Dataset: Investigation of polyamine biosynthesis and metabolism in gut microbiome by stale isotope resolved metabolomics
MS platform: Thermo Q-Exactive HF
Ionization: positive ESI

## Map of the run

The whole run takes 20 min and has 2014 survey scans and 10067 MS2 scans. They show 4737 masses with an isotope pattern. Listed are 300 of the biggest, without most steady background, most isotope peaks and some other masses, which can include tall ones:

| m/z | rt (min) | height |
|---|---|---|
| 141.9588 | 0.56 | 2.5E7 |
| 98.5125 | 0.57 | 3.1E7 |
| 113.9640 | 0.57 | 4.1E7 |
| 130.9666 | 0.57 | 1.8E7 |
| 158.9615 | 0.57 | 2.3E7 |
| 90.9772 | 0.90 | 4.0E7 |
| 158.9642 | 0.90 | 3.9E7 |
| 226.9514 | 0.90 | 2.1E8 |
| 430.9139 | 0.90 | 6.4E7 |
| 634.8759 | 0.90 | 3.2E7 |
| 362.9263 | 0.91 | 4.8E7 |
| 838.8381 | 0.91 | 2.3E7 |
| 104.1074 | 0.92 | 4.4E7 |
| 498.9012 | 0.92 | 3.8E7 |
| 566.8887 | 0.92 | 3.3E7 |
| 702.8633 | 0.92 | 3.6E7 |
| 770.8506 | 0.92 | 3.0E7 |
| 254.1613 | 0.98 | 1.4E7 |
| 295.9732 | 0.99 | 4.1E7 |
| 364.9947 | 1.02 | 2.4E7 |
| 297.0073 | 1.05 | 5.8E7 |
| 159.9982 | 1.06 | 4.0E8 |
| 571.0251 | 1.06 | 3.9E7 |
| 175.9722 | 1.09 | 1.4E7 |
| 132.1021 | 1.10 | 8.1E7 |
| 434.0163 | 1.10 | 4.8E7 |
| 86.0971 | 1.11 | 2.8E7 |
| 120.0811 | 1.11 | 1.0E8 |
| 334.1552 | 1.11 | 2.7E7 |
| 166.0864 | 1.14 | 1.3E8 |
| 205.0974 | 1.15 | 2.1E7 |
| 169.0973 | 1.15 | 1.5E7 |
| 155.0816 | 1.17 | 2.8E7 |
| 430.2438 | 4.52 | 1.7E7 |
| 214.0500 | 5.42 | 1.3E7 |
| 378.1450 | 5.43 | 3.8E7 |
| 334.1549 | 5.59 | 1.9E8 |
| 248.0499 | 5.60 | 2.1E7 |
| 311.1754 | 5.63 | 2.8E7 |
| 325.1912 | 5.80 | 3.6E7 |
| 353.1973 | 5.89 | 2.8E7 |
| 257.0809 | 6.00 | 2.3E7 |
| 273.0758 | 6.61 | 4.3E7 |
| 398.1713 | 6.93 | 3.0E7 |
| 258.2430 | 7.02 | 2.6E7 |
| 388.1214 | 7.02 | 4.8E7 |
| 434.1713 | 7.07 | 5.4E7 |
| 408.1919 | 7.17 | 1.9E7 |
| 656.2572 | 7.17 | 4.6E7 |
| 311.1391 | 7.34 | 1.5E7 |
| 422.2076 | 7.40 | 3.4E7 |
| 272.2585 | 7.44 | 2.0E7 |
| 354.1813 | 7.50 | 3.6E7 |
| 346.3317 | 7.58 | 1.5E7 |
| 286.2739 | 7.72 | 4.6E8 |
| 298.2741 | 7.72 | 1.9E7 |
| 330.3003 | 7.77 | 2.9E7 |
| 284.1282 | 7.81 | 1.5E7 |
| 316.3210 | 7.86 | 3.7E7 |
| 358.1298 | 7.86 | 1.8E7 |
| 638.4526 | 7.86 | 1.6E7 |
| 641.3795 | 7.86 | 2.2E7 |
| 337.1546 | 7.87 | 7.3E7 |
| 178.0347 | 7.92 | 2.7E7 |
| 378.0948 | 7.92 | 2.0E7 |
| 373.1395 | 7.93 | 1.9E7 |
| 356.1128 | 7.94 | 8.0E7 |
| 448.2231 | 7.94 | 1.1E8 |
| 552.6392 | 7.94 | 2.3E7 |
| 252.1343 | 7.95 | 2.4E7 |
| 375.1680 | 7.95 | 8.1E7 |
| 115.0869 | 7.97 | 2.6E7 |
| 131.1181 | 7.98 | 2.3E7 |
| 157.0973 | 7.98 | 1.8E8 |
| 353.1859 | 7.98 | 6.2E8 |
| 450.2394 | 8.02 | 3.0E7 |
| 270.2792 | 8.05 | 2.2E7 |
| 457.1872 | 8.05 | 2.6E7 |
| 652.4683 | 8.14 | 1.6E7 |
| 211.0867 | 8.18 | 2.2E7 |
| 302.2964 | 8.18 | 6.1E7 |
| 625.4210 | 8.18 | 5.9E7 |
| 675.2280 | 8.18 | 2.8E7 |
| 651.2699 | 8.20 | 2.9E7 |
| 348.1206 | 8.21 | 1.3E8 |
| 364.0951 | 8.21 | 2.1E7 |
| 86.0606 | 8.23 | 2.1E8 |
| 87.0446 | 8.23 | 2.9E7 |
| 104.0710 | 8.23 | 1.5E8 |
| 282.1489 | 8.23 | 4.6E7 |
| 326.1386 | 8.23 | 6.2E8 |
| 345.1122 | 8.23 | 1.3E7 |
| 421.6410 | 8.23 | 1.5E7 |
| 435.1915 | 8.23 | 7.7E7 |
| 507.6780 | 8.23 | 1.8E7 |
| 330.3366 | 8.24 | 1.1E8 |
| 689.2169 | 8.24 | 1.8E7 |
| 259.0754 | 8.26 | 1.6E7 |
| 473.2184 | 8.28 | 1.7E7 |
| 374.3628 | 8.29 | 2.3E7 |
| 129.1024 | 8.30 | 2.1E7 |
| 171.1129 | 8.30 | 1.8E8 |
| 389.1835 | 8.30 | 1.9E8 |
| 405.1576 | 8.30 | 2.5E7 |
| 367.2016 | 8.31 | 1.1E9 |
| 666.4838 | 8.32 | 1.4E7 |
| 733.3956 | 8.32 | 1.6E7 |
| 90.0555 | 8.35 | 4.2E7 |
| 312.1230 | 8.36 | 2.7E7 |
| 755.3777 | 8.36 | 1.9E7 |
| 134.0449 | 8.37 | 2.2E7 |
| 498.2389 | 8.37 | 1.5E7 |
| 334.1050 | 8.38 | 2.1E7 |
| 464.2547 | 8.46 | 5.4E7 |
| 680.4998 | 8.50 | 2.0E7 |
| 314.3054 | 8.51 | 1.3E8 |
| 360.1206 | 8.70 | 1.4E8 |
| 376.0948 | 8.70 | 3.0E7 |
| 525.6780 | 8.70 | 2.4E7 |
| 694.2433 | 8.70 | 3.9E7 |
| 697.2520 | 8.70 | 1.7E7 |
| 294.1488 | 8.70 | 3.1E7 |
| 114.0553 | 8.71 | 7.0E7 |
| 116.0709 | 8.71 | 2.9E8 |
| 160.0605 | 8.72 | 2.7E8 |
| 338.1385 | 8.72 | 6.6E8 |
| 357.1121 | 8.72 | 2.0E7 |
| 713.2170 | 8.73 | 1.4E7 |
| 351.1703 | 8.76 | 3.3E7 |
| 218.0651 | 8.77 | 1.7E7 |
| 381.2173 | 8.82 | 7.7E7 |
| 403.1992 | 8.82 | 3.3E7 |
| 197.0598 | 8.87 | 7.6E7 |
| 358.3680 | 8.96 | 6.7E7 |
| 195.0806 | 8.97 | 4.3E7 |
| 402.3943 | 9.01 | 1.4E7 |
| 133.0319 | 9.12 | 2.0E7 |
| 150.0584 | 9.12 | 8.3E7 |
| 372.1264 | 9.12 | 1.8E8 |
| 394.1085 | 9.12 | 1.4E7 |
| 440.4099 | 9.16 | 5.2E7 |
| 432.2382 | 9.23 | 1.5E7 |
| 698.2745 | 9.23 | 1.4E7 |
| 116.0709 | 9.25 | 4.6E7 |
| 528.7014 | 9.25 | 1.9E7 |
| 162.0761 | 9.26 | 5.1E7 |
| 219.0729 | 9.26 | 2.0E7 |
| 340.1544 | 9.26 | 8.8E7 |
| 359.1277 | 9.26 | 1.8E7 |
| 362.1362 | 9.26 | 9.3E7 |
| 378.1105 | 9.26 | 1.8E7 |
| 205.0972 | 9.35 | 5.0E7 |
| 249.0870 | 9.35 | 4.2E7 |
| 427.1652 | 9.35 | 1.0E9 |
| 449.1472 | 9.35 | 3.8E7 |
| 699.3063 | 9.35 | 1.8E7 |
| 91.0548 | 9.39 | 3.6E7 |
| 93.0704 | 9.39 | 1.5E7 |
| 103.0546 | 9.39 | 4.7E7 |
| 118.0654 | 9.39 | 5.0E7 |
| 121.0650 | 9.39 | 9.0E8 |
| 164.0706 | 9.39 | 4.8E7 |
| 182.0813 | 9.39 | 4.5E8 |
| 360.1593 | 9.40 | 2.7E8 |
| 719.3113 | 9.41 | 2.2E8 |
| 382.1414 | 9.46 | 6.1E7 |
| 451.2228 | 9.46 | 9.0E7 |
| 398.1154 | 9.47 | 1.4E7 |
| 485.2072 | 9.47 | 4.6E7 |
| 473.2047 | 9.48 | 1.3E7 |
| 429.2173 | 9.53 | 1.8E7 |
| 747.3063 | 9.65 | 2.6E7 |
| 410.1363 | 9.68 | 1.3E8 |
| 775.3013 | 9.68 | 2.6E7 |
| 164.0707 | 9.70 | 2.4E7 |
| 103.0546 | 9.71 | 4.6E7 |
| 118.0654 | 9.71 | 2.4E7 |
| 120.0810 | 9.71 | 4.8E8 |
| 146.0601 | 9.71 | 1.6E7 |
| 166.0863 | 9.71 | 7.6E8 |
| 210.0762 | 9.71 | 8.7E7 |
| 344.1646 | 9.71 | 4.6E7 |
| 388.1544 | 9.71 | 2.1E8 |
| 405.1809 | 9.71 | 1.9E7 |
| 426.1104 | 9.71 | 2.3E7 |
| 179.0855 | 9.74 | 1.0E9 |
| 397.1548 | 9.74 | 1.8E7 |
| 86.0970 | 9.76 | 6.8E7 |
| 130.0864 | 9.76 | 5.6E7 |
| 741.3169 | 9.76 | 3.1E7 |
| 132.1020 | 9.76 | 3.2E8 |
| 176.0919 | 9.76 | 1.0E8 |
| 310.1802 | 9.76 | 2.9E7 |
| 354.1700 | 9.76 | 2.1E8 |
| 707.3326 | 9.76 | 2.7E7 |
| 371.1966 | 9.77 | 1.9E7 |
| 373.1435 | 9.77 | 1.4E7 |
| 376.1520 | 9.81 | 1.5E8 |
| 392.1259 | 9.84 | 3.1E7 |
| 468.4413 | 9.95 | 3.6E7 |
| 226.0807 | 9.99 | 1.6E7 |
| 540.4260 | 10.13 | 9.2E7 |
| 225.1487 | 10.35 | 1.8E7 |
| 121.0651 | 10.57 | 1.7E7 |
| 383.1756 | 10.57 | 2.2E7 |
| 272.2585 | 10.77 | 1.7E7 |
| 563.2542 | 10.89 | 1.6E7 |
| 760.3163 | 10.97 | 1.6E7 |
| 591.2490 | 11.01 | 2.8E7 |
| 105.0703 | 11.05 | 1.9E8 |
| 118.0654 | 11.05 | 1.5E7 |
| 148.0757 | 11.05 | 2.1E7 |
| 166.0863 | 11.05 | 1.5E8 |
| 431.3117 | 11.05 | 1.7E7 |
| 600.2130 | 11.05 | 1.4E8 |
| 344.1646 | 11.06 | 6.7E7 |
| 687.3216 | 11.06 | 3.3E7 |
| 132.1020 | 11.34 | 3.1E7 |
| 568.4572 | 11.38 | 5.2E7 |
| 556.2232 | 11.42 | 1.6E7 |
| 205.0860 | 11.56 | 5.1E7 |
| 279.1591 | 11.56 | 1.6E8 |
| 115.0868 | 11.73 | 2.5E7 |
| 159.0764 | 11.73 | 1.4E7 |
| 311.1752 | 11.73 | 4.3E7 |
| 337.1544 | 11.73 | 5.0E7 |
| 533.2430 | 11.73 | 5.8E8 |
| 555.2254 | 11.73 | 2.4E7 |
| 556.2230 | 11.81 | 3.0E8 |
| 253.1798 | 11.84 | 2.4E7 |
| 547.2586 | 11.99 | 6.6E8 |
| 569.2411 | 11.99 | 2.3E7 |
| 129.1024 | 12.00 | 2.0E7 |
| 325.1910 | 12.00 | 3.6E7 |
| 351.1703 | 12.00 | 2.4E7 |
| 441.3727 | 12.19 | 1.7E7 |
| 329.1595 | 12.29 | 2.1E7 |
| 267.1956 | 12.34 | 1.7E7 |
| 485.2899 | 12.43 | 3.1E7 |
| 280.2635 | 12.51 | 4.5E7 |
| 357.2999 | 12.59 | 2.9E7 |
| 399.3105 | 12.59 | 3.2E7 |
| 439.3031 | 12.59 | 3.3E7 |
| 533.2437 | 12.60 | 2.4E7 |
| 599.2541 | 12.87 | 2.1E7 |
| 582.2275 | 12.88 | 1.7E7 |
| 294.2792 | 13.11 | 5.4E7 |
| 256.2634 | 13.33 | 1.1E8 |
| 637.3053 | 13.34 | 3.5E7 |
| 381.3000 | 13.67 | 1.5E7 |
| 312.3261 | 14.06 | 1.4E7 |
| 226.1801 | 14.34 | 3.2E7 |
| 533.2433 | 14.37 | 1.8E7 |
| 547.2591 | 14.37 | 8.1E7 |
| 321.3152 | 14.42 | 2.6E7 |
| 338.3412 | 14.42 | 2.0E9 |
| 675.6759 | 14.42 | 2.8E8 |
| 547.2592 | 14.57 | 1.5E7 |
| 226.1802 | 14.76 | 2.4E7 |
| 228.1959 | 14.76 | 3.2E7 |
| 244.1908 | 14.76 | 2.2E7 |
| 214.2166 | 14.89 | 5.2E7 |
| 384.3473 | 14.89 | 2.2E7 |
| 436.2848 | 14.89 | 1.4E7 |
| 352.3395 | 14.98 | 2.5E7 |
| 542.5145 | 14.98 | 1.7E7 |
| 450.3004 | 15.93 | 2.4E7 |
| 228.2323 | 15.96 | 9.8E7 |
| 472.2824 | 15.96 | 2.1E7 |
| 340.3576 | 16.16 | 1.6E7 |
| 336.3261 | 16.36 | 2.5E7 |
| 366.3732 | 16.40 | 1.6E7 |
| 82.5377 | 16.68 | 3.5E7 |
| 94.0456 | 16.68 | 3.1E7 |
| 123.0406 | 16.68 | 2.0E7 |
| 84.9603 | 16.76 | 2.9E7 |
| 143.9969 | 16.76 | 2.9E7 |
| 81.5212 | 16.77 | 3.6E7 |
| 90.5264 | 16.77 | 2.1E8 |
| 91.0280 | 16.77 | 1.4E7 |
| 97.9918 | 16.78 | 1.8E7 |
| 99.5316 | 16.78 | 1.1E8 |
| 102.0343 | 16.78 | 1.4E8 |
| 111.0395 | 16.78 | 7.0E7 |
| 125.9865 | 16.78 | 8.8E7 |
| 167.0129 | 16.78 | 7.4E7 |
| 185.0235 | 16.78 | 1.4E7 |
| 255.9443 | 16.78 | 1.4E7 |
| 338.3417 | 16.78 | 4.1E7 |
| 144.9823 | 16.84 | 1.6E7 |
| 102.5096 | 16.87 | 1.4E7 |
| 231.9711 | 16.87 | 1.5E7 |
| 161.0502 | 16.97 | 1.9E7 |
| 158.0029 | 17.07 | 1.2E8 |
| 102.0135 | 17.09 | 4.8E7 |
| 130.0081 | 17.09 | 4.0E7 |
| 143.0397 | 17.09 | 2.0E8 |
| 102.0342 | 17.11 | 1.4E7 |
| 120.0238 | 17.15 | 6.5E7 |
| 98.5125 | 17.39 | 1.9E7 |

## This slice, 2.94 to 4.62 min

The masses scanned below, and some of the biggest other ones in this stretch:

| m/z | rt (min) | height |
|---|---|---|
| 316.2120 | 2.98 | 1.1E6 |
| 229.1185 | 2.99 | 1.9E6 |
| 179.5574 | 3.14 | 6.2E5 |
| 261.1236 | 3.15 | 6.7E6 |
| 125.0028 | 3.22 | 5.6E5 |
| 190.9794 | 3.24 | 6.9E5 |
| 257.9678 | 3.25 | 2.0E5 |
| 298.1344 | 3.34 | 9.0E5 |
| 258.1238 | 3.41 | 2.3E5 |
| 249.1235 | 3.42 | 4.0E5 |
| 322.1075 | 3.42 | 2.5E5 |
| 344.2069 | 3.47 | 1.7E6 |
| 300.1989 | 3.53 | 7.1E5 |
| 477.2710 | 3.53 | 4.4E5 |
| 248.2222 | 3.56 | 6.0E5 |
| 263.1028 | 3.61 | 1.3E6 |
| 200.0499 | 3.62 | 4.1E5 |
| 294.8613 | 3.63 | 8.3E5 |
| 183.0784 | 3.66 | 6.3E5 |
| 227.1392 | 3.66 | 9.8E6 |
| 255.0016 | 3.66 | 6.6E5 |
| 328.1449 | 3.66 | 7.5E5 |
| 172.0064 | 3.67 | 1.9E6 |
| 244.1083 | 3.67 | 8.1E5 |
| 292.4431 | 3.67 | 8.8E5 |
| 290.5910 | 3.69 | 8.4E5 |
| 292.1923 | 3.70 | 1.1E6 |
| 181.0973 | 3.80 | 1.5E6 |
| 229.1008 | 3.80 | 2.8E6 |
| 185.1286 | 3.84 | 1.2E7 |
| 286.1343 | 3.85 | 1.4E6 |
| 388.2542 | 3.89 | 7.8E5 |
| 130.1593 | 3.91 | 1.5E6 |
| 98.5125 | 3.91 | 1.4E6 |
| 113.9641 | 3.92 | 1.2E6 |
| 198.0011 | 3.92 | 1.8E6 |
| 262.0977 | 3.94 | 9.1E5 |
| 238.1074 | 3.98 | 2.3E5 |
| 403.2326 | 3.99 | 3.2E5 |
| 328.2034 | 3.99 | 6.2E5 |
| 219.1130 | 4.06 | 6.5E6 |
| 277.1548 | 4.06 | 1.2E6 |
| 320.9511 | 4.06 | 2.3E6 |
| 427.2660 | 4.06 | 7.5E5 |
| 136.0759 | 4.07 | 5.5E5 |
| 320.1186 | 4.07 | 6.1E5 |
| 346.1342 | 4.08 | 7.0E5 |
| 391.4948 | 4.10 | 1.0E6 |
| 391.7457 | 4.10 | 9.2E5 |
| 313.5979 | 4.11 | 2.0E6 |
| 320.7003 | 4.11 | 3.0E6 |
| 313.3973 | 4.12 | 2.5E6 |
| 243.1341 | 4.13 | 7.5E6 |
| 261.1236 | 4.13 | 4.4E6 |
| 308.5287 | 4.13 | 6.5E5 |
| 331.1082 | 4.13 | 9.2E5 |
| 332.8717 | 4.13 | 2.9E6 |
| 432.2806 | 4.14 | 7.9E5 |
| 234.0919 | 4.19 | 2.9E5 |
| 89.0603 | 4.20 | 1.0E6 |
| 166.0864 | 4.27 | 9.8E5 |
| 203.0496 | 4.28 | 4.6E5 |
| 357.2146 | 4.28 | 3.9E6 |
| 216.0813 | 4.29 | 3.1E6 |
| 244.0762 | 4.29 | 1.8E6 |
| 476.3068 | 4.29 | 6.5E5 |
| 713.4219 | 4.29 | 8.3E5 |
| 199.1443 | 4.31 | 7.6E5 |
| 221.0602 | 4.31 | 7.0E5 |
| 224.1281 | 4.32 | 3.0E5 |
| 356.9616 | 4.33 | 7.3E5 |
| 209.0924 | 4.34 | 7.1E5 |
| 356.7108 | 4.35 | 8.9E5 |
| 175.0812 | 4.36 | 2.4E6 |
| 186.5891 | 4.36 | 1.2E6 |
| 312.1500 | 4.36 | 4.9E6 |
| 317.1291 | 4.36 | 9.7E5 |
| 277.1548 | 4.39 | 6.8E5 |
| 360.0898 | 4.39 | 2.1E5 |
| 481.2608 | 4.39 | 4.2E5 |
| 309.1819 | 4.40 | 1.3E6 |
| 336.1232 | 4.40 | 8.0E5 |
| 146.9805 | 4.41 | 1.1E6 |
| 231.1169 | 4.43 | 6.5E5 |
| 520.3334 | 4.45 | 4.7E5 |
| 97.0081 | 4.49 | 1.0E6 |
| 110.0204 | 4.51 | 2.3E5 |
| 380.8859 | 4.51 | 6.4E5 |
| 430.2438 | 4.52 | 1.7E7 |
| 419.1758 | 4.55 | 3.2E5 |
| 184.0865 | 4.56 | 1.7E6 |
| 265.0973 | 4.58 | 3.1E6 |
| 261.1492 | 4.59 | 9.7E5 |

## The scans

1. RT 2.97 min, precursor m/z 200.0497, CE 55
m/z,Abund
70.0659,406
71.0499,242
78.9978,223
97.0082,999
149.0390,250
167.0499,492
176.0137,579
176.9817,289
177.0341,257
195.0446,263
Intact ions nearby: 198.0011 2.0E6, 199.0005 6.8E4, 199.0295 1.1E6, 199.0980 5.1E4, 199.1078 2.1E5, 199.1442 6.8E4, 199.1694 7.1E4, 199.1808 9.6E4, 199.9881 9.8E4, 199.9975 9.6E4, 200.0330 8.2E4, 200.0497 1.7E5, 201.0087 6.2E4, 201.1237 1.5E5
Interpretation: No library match. No confident formula. Small ions: 71.0499 C4H7O+, 70.0659 C4H8N+. Often a marker: 70.0659 (proline immonium); isomers are possible. The spectrum may be mixed.

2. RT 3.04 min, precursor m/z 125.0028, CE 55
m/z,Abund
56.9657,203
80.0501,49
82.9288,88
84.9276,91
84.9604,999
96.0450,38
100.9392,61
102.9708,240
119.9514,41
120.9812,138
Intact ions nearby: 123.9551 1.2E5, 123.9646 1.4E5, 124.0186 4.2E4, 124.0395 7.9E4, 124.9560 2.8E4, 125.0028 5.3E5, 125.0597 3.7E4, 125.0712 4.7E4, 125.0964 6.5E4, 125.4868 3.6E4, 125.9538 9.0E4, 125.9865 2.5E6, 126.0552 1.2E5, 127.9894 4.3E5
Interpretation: Reads as inorganic or metal-containing ion. Confidence 0.80.

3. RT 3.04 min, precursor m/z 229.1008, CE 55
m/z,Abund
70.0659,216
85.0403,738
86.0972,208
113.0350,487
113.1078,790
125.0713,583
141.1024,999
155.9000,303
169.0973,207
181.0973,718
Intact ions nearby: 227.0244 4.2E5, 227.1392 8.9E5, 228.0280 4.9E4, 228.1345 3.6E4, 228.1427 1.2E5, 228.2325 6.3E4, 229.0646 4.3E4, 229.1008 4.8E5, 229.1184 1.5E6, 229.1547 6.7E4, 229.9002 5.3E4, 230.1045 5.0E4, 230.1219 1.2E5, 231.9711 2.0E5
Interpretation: Ion formula probably C10H17N2O2S+. Confidence 0.59. The spectrum may be mixed.
Ranked candidates for C10H16N2O2S [M+H]+: cyclo(methionylpropyl), CSCCC1NC(=O)C2CCCN2C1=O (0.22); other (0.78)
Peak formulas, by exact mass: m/z 181.0973 C9H13N2O2+; m/z 169.0973 C8H13N2O2+; m/z 141.1024 C7H13N2O+; m/z 125.0713 C6H9N2O+; m/z 113.1078 C6H13N2+; m/z 113.0350 C4H5N2O2+; m/z 86.0972 C5H12N+; m/z 85.0403 C3H5N2O+; m/z 70.0659 C4H8N+

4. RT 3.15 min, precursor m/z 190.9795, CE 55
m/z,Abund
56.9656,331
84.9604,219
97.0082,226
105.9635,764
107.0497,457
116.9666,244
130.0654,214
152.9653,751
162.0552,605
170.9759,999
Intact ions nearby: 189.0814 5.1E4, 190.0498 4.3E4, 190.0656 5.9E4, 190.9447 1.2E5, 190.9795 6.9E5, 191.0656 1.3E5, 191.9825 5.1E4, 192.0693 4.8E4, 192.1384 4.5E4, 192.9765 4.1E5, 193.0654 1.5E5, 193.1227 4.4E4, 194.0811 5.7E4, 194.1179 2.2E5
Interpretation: Reads as inorganic or metal-containing ion. Confidence 0.80.

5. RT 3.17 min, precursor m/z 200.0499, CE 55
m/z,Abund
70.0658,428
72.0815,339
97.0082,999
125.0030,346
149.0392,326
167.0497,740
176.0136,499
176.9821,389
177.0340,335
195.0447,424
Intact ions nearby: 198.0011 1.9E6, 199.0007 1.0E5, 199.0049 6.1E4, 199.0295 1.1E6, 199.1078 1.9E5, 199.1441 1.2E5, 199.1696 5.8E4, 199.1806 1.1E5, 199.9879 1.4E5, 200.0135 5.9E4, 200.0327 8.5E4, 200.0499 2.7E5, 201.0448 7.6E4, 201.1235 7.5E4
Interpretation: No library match. No confident formula. Small ions: 72.0815 C4H10N+, 70.0658 C4H8N+. Often a marker: 70.0658 (proline immonium); isomers are possible. The spectrum may be mixed.

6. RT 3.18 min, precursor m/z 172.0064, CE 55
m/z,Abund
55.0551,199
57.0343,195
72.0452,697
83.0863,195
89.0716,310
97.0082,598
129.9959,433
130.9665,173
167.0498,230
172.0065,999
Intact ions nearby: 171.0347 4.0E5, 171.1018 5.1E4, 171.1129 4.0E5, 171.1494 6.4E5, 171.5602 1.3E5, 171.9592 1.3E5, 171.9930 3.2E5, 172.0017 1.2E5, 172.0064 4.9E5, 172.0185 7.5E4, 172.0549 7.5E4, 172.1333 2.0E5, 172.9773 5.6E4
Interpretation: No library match. No confident formula. Mass differences fit C2H2O to 129.9959. The spectrum may be mixed.

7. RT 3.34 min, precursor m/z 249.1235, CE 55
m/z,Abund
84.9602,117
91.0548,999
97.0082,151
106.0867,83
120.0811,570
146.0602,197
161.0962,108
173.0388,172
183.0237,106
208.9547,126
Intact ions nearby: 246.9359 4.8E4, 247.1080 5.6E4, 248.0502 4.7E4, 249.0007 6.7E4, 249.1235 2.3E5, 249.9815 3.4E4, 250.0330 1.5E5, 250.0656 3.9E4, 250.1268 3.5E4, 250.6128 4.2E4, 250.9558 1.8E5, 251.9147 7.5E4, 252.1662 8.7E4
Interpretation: Ion formula probably C13H17N2O3+. Confidence 0.54.
Peak formulas, by exact mass: m/z 161.0962 C11H13O+; m/z 146.0602 C9H8NO+; m/z 120.0811 C8H10N+; m/z 106.0867 C4H12NO2+; m/z 91.0548 C7H7+

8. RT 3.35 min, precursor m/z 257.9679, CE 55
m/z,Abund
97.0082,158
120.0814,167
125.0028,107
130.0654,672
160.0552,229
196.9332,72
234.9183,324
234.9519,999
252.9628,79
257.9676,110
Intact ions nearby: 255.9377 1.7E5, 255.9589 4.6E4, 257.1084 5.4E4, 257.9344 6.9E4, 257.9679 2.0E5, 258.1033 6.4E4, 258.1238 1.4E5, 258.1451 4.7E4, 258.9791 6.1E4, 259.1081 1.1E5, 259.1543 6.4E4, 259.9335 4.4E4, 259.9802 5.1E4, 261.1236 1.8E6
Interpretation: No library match. No confident formula. The spectrum may be mixed.

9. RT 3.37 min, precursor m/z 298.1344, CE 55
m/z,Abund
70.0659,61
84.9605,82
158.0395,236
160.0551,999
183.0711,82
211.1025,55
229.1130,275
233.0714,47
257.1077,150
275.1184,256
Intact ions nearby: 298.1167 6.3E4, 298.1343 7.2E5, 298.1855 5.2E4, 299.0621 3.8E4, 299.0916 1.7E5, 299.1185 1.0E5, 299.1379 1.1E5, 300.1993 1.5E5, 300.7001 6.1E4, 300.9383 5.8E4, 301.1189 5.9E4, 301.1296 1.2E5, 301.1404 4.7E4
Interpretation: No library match. No confident formula. Small ions: 70.0659 C4H8N+.

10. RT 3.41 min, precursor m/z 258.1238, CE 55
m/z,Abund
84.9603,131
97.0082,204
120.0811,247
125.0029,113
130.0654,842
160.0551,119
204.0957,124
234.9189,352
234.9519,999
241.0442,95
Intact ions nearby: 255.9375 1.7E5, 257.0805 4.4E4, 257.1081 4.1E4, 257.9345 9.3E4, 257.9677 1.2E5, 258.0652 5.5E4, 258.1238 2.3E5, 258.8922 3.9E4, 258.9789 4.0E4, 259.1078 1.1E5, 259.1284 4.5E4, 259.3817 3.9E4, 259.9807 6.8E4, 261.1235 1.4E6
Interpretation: Ion formula probably C14H16N3O2+. Much of the strong signal is not assigned to this ion. The spectrum may be mixed.

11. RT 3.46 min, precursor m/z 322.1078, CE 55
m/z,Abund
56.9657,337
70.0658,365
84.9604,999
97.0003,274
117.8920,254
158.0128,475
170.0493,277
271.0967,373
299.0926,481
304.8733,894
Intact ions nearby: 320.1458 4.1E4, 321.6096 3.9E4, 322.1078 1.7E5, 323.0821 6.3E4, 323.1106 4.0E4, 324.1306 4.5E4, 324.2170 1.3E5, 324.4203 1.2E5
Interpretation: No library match. No confident formula. Small ions: 70.0658 C4H8N+. Often a marker: 70.0658 (proline immonium); isomers are possible.

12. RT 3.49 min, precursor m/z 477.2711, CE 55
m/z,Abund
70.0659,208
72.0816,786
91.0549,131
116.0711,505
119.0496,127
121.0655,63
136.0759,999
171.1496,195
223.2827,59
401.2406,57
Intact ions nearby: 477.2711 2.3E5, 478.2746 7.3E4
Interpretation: Ion C24H37N4O6+, likely [M+H]+ of C24H36N4O6; structure open. Confidence 0.98.
Ranked candidates for C24H36N4O6 [M+H]+: CC(C)C(N)C(=O)NC(C(=O)NC(Cc1ccc(O)cc1)C(=O)N1CCCC1C(=O)O)C(C)C (in silico) (0.12); other (0.88)
Peak formulas, by exact mass: m/z 401.2406 C18H33N4O6+; m/z 171.1496 C9H19N2O+; m/z 136.0759 C8H10NO+; m/z 121.0655 C8H9O+; m/z 119.0496 C8H7O+; m/z 116.0711 C5H10NO2+; m/z 91.0549 C7H7+; m/z 72.0816 C4H10N+; m/z 70.0659 C4H8N+

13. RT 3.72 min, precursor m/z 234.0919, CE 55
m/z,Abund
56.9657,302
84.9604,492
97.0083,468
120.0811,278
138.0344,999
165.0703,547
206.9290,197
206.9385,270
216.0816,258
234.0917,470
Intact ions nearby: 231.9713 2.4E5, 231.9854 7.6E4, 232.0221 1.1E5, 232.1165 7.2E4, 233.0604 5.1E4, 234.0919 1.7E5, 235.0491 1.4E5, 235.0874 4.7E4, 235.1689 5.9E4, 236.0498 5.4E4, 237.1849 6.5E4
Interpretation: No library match. No confident formula. Mass differences fit H2O to 216.0816.

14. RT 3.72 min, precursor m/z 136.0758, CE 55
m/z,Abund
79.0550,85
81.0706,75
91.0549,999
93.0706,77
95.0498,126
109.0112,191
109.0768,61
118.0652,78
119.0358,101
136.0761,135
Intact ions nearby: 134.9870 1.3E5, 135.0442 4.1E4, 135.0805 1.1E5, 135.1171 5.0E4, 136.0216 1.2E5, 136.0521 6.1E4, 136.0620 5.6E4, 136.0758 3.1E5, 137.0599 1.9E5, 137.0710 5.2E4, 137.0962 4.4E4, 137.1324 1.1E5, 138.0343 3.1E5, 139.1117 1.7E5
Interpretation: The ion is C8H10NO+. Confidence 1.00.
Peak formulas, by exact mass: m/z 136.0761 C8H10NO+ (precursor); m/z 118.0652 C8H8N+; m/z 95.0498 C6H7O+; m/z 93.0706 C7H9+; m/z 91.0549 C7H7+; m/z 81.0706 C6H9+; m/z 79.0550 C6H7+

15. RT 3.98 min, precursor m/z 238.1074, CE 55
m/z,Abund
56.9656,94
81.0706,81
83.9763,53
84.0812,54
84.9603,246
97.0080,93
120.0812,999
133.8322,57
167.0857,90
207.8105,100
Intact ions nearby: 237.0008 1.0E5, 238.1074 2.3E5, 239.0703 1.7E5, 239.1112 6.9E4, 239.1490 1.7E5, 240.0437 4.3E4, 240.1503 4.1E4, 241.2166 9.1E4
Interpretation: Ion C12H16NO4+, likely [M+H]+ of C12H15NO4; structure open. Confidence 0.76. Class: Carboxylic acids and derivatives.
Peak formulas, by exact mass: m/z 120.0812 C8H10N+; m/z 84.0812 C5H10N+; m/z 81.0706 C6H9+

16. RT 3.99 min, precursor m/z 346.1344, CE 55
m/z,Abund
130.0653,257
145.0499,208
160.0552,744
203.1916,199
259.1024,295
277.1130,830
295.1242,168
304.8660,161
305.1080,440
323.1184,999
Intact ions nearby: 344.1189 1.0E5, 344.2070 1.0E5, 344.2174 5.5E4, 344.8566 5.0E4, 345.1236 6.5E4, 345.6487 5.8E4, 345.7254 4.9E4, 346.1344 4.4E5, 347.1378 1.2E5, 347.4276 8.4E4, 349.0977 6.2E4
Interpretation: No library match. No confident formula. Small ions: 130.0653 C9H8N+. Often a marker: 130.0653 (indole methylene); isomers are possible.

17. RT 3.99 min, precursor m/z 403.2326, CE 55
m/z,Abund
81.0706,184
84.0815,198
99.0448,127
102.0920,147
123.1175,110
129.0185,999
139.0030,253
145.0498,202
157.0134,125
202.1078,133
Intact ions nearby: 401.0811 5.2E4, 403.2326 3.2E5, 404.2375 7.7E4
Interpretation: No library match. No confident formula. Small ions: 123.1175 C9H15+, 102.0920 C5H12NO+, 99.0448 C5H7O2+, 84.0815 C5H10N+, 81.0706 C6H9+. Often a marker: 84.0815 (lysine or pipecolate immonium); isomers are possible.

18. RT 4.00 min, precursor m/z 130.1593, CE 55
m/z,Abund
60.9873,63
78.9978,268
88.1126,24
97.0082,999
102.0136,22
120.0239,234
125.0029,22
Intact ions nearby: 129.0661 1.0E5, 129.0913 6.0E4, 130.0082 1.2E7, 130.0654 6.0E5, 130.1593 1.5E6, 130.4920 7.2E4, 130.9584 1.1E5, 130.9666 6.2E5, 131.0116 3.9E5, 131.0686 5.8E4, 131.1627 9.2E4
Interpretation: Ion formula probably C8H20N+. Much of the strong signal is not assigned to this ion. The spectrum may be mixed.

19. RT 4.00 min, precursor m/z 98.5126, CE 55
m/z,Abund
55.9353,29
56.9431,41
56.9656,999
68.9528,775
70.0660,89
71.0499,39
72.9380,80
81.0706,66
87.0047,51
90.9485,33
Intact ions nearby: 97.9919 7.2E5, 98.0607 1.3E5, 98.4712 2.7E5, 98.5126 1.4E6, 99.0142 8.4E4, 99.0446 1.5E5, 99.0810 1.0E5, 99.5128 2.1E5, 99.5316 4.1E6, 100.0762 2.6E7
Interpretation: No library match. No confident formula. The spectrum may be mixed.

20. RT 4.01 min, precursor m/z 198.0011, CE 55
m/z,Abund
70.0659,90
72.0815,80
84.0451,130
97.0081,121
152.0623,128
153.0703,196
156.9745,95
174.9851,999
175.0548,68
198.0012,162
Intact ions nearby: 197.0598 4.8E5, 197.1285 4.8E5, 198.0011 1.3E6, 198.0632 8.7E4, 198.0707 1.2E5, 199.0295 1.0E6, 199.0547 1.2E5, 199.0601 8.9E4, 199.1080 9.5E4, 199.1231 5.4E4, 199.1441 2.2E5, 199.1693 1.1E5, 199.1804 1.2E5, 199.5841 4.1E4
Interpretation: Reads as calcium adduct ion (CaC5H8N3OS+). Confidence 0.57.

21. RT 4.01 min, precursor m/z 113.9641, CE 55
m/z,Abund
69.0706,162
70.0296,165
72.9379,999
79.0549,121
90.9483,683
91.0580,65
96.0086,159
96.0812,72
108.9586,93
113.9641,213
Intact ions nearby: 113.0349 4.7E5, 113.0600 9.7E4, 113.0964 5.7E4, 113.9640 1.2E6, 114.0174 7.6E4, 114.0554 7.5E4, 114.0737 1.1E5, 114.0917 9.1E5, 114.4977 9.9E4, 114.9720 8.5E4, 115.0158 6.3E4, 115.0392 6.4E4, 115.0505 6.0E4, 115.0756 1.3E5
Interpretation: Reads as iron adduct ion (FeC2H4NO+). Confidence 0.97. The spectrum may be mixed.

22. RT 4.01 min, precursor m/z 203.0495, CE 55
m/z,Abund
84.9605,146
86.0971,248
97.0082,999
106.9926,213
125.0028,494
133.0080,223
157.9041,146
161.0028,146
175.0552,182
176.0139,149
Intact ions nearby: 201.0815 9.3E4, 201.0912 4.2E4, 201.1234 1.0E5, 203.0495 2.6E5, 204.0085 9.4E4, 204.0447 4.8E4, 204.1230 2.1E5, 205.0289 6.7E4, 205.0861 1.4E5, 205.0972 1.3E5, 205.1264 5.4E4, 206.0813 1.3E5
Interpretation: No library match. No confident formula. Mass differences fit CO to 175.0552, C3H6 to 161.0028, C6H6 to 125.0028.

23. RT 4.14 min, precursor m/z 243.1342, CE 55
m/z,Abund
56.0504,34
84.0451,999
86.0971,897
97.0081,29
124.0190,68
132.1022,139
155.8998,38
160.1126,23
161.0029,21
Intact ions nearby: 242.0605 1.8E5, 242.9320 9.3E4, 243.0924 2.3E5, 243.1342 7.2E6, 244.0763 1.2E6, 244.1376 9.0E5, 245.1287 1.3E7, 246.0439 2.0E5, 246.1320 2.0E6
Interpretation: The ion is C11H19N2O4+. Confidence 1.00. Class: Carboxylic acids and derivatives.
Peak formulas, by exact mass: m/z 132.1022 C6H14NO2+; m/z 86.0971 C5H12N+; m/z 84.0451 C4H6NO+

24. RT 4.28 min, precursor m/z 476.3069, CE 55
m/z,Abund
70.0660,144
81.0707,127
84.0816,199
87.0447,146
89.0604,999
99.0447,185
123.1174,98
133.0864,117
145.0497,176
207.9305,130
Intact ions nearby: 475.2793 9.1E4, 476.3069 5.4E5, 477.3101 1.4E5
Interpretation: Likely decaethylene glycol, OCCOCCOCCOCCOCCOCCOCCOCCOCCOCCO (C20H42O11, [M+NH4]+). Confidence 0.78.
Ranked candidates for C20H42O11 [M+NH4]+: decaethylene glycol, OCCOCCOCCOCCOCCOCCOCCOCCOCCOCCO (0.78); other (0.22)
Peak formulas, by exact mass: m/z 145.0497 C6H9O4+; m/z 133.0864 C6H13O3+ (piece *CCOCCOCCO); m/z 123.1174 C9H15+; m/z 99.0447 C5H7O2+; m/z 89.0604 C4H9O2+ (piece *CCOCCO); m/z 87.0447 C4H7O2+; m/z 81.0707 C6H9+

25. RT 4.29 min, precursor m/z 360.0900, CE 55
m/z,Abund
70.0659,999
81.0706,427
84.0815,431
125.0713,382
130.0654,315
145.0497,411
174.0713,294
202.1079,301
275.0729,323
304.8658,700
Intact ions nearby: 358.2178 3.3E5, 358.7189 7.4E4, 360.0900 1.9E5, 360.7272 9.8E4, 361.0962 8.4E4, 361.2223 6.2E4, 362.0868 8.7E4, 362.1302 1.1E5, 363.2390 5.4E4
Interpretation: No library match. No confident formula. Small ions: 130.0654 C9H8N+, 125.0713 C6H9N2O+, 84.0815 C5H10N+, 81.0706 C6H9+, 70.0659 C4H8N+. Often a marker: 130.0654 (indole methylene), 84.0815 (lysine or pipecolate immonium), 70.0659 (proline immonium); isomers are possible.

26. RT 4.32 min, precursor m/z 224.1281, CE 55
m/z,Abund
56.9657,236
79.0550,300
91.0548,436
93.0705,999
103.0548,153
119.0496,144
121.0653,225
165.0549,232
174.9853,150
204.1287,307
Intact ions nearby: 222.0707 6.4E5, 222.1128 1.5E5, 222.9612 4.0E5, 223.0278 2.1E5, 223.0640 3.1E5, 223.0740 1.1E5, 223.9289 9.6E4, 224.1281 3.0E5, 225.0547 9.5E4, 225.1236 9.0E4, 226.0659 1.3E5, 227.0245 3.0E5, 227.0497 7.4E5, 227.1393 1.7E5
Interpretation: The ion is C12H18NO3+. Confidence 0.99.
Peak formulas, by exact mass: m/z 165.0549 C9H9O3+; m/z 121.0653 C8H9O+; m/z 119.0496 C8H7O+; m/z 103.0548 C8H7+; m/z 93.0705 C7H9+; m/z 91.0548 C7H7+; m/z 79.0550 C6H7+

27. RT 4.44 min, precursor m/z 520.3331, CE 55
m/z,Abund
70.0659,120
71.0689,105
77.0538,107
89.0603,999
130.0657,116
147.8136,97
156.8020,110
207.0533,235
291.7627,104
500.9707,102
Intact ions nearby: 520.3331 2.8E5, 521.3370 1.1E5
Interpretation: Ion formula probably C22H50NO12+. Confidence 0.78.
Peak formulas, by exact mass: m/z 207.0533 C10H9NO4+•; m/z 89.0603 C4H9O2+

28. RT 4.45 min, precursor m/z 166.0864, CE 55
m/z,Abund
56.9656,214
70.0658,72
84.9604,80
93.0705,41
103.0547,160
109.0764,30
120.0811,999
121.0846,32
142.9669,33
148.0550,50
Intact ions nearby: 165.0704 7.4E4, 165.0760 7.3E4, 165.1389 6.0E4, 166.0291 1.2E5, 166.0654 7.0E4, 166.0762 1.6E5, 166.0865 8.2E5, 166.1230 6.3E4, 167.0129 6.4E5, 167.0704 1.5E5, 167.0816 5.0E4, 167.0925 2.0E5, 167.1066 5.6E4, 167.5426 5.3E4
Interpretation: Ion C9H12NO2+, likely [M+H]+ of C9H11NO2; structure open. Confidence 0.78.
Ranked candidates: Phenylalanine, NC(Cc1ccccc1)C(=O)O as [M+H]+ (0.26); Cinnamic acid, O=C(O)C=Cc1ccccc1 as [M+NH4]+ (0.15); other (0.59)
Peak formulas, by exact mass: m/z 120.0811 C8H10N+; m/z 103.0547 C8H7+; m/z 93.0705 C7H9+; m/z 70.0658 C4H8N+

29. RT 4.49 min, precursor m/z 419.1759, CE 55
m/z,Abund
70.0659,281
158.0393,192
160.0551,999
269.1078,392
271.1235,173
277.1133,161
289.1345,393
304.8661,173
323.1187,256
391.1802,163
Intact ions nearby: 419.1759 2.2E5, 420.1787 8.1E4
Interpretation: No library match. No confident formula. Small ions: 70.0659 C4H8N+. Often a marker: 70.0659 (proline immonium); isomers are possible.

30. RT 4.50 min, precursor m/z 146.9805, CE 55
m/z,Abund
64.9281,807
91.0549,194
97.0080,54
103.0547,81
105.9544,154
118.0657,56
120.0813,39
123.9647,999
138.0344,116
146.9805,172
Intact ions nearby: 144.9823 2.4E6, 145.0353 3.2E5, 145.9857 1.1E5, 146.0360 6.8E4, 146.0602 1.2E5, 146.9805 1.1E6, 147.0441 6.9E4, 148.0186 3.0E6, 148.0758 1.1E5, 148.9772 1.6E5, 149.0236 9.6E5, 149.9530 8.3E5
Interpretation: Reads as inorganic or metal-containing ion. Confidence 0.80.

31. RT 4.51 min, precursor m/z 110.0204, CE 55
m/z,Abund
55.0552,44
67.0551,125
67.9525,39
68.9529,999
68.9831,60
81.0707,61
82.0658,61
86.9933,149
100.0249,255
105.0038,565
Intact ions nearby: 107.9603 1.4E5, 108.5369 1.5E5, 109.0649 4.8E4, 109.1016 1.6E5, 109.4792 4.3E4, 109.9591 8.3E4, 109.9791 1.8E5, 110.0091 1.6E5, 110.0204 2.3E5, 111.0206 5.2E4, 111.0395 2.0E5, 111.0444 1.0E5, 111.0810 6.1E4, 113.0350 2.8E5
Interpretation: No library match. No confident formula. The spectrum may be mixed.

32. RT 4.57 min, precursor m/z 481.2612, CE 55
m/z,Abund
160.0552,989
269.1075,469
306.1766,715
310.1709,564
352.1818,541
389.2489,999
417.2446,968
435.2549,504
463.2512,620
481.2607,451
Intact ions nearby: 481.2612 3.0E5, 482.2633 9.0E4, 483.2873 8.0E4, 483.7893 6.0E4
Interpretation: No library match. Formula candidates: C25H38N4NaO2S+ 0.14.

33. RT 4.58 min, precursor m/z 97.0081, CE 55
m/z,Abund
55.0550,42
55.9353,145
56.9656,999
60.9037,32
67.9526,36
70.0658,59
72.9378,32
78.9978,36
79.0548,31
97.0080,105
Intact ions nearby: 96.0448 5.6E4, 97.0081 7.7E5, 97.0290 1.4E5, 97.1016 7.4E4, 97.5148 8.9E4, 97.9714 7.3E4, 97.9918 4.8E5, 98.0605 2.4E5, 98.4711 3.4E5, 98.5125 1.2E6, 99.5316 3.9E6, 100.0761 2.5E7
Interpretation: Reads as inorganic or metal-containing ion. Confidence 0.80.

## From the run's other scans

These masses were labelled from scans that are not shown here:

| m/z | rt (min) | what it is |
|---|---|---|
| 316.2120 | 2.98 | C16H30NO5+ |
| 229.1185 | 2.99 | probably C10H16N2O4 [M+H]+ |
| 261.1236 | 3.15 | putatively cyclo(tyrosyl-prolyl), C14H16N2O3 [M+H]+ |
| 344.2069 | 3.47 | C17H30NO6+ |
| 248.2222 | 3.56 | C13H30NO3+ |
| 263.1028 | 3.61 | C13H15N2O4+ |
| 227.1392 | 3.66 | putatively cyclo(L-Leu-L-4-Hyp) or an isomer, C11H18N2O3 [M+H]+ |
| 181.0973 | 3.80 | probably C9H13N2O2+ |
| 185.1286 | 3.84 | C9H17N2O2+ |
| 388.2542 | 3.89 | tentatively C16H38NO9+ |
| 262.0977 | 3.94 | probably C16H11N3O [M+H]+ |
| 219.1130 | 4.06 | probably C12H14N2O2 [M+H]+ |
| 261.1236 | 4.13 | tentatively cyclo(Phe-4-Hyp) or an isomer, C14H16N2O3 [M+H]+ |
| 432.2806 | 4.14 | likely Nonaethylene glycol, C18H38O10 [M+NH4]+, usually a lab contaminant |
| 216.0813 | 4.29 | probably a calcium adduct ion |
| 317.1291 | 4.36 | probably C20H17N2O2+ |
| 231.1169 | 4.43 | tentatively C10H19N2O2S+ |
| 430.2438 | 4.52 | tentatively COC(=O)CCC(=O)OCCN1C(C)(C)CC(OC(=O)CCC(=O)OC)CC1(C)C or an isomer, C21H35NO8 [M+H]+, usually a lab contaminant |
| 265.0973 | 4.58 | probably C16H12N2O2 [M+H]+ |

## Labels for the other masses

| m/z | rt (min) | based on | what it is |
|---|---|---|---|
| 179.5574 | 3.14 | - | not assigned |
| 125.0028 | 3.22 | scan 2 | probably an inorganic or metal-containing ion |
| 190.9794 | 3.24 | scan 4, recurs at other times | probably an inorganic or metal-containing ion (perhaps background, or a peak's tail) |
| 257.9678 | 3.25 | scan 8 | not assigned |
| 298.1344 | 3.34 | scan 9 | not assigned |
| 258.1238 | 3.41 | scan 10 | tentatively C14H16N3O2+ (the spectrum may be mixed) |
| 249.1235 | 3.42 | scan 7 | tentatively C13H17N2O3+ |
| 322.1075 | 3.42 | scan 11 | not assigned |
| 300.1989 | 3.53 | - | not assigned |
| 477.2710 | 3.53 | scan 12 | probably C24H36N4O6 [M+H]+ |
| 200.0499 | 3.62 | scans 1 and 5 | not assigned |
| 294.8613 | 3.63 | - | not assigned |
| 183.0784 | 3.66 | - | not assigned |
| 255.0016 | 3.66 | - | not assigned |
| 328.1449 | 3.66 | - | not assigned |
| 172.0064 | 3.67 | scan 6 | not assigned |
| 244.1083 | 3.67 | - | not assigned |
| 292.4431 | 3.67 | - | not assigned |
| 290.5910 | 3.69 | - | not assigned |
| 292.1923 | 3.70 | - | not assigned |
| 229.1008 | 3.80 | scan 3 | tentatively C10H17N2O2S+ (the spectrum may be mixed) |
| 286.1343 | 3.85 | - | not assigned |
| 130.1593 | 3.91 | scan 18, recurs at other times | tentatively C8H20N+ (the spectrum may be mixed) (perhaps background, or a peak's tail) |
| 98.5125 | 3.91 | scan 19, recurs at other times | not assigned (perhaps background, or a peak's tail) |
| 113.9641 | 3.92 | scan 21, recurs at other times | probably an iron adduct ion (perhaps background, or a peak's tail) |
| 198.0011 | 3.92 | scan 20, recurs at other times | probably a calcium adduct ion (perhaps background, or a peak's tail) |
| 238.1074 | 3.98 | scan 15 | probably C12H15NO4 [M+H]+ |
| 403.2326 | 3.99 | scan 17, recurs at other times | not assigned (perhaps background, or a peak's tail) |
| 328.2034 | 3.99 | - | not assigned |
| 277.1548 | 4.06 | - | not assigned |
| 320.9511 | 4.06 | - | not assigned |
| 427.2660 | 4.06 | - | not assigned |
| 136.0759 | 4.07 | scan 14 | C8H10NO+ |
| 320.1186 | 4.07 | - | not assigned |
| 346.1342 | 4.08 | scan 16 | not assigned |
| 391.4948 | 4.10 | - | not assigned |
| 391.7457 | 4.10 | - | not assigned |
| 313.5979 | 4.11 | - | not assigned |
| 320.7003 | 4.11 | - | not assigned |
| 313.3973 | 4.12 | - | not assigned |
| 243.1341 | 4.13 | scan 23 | C11H19N2O4+ |
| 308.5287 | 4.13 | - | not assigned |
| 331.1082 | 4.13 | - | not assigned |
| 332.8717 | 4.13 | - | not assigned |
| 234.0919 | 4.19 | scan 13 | not assigned |
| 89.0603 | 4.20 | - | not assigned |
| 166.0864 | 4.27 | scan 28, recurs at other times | probably C9H11NO2 [M+H]+ (perhaps background, or a peak's tail) |
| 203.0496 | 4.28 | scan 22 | not assigned |
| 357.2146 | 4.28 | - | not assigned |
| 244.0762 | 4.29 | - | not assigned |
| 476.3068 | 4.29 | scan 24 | likely decaethylene glycol, C20H42O11 [M+NH4]+, usually a lab contaminant |
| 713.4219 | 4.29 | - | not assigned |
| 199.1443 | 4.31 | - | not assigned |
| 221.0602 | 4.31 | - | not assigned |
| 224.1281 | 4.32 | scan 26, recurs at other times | C12H18NO3+ (perhaps background, or a peak's tail) |
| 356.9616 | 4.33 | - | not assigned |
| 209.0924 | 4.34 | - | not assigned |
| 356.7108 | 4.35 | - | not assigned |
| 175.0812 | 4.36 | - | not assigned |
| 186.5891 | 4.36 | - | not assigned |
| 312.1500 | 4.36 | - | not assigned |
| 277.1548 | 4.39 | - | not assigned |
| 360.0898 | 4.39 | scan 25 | not assigned |
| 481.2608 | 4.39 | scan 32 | not assigned |
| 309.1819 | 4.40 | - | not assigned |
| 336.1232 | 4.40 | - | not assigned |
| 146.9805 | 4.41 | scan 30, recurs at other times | probably an inorganic or metal-containing ion (perhaps background, or a peak's tail) |
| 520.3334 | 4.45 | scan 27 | tentatively C22H50NO12+ |
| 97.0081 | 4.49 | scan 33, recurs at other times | probably an inorganic or metal-containing ion (perhaps background, or a peak's tail) |
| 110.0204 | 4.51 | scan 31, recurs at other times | not assigned (perhaps background, or a peak's tail) |
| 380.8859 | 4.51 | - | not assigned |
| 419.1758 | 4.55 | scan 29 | not assigned |
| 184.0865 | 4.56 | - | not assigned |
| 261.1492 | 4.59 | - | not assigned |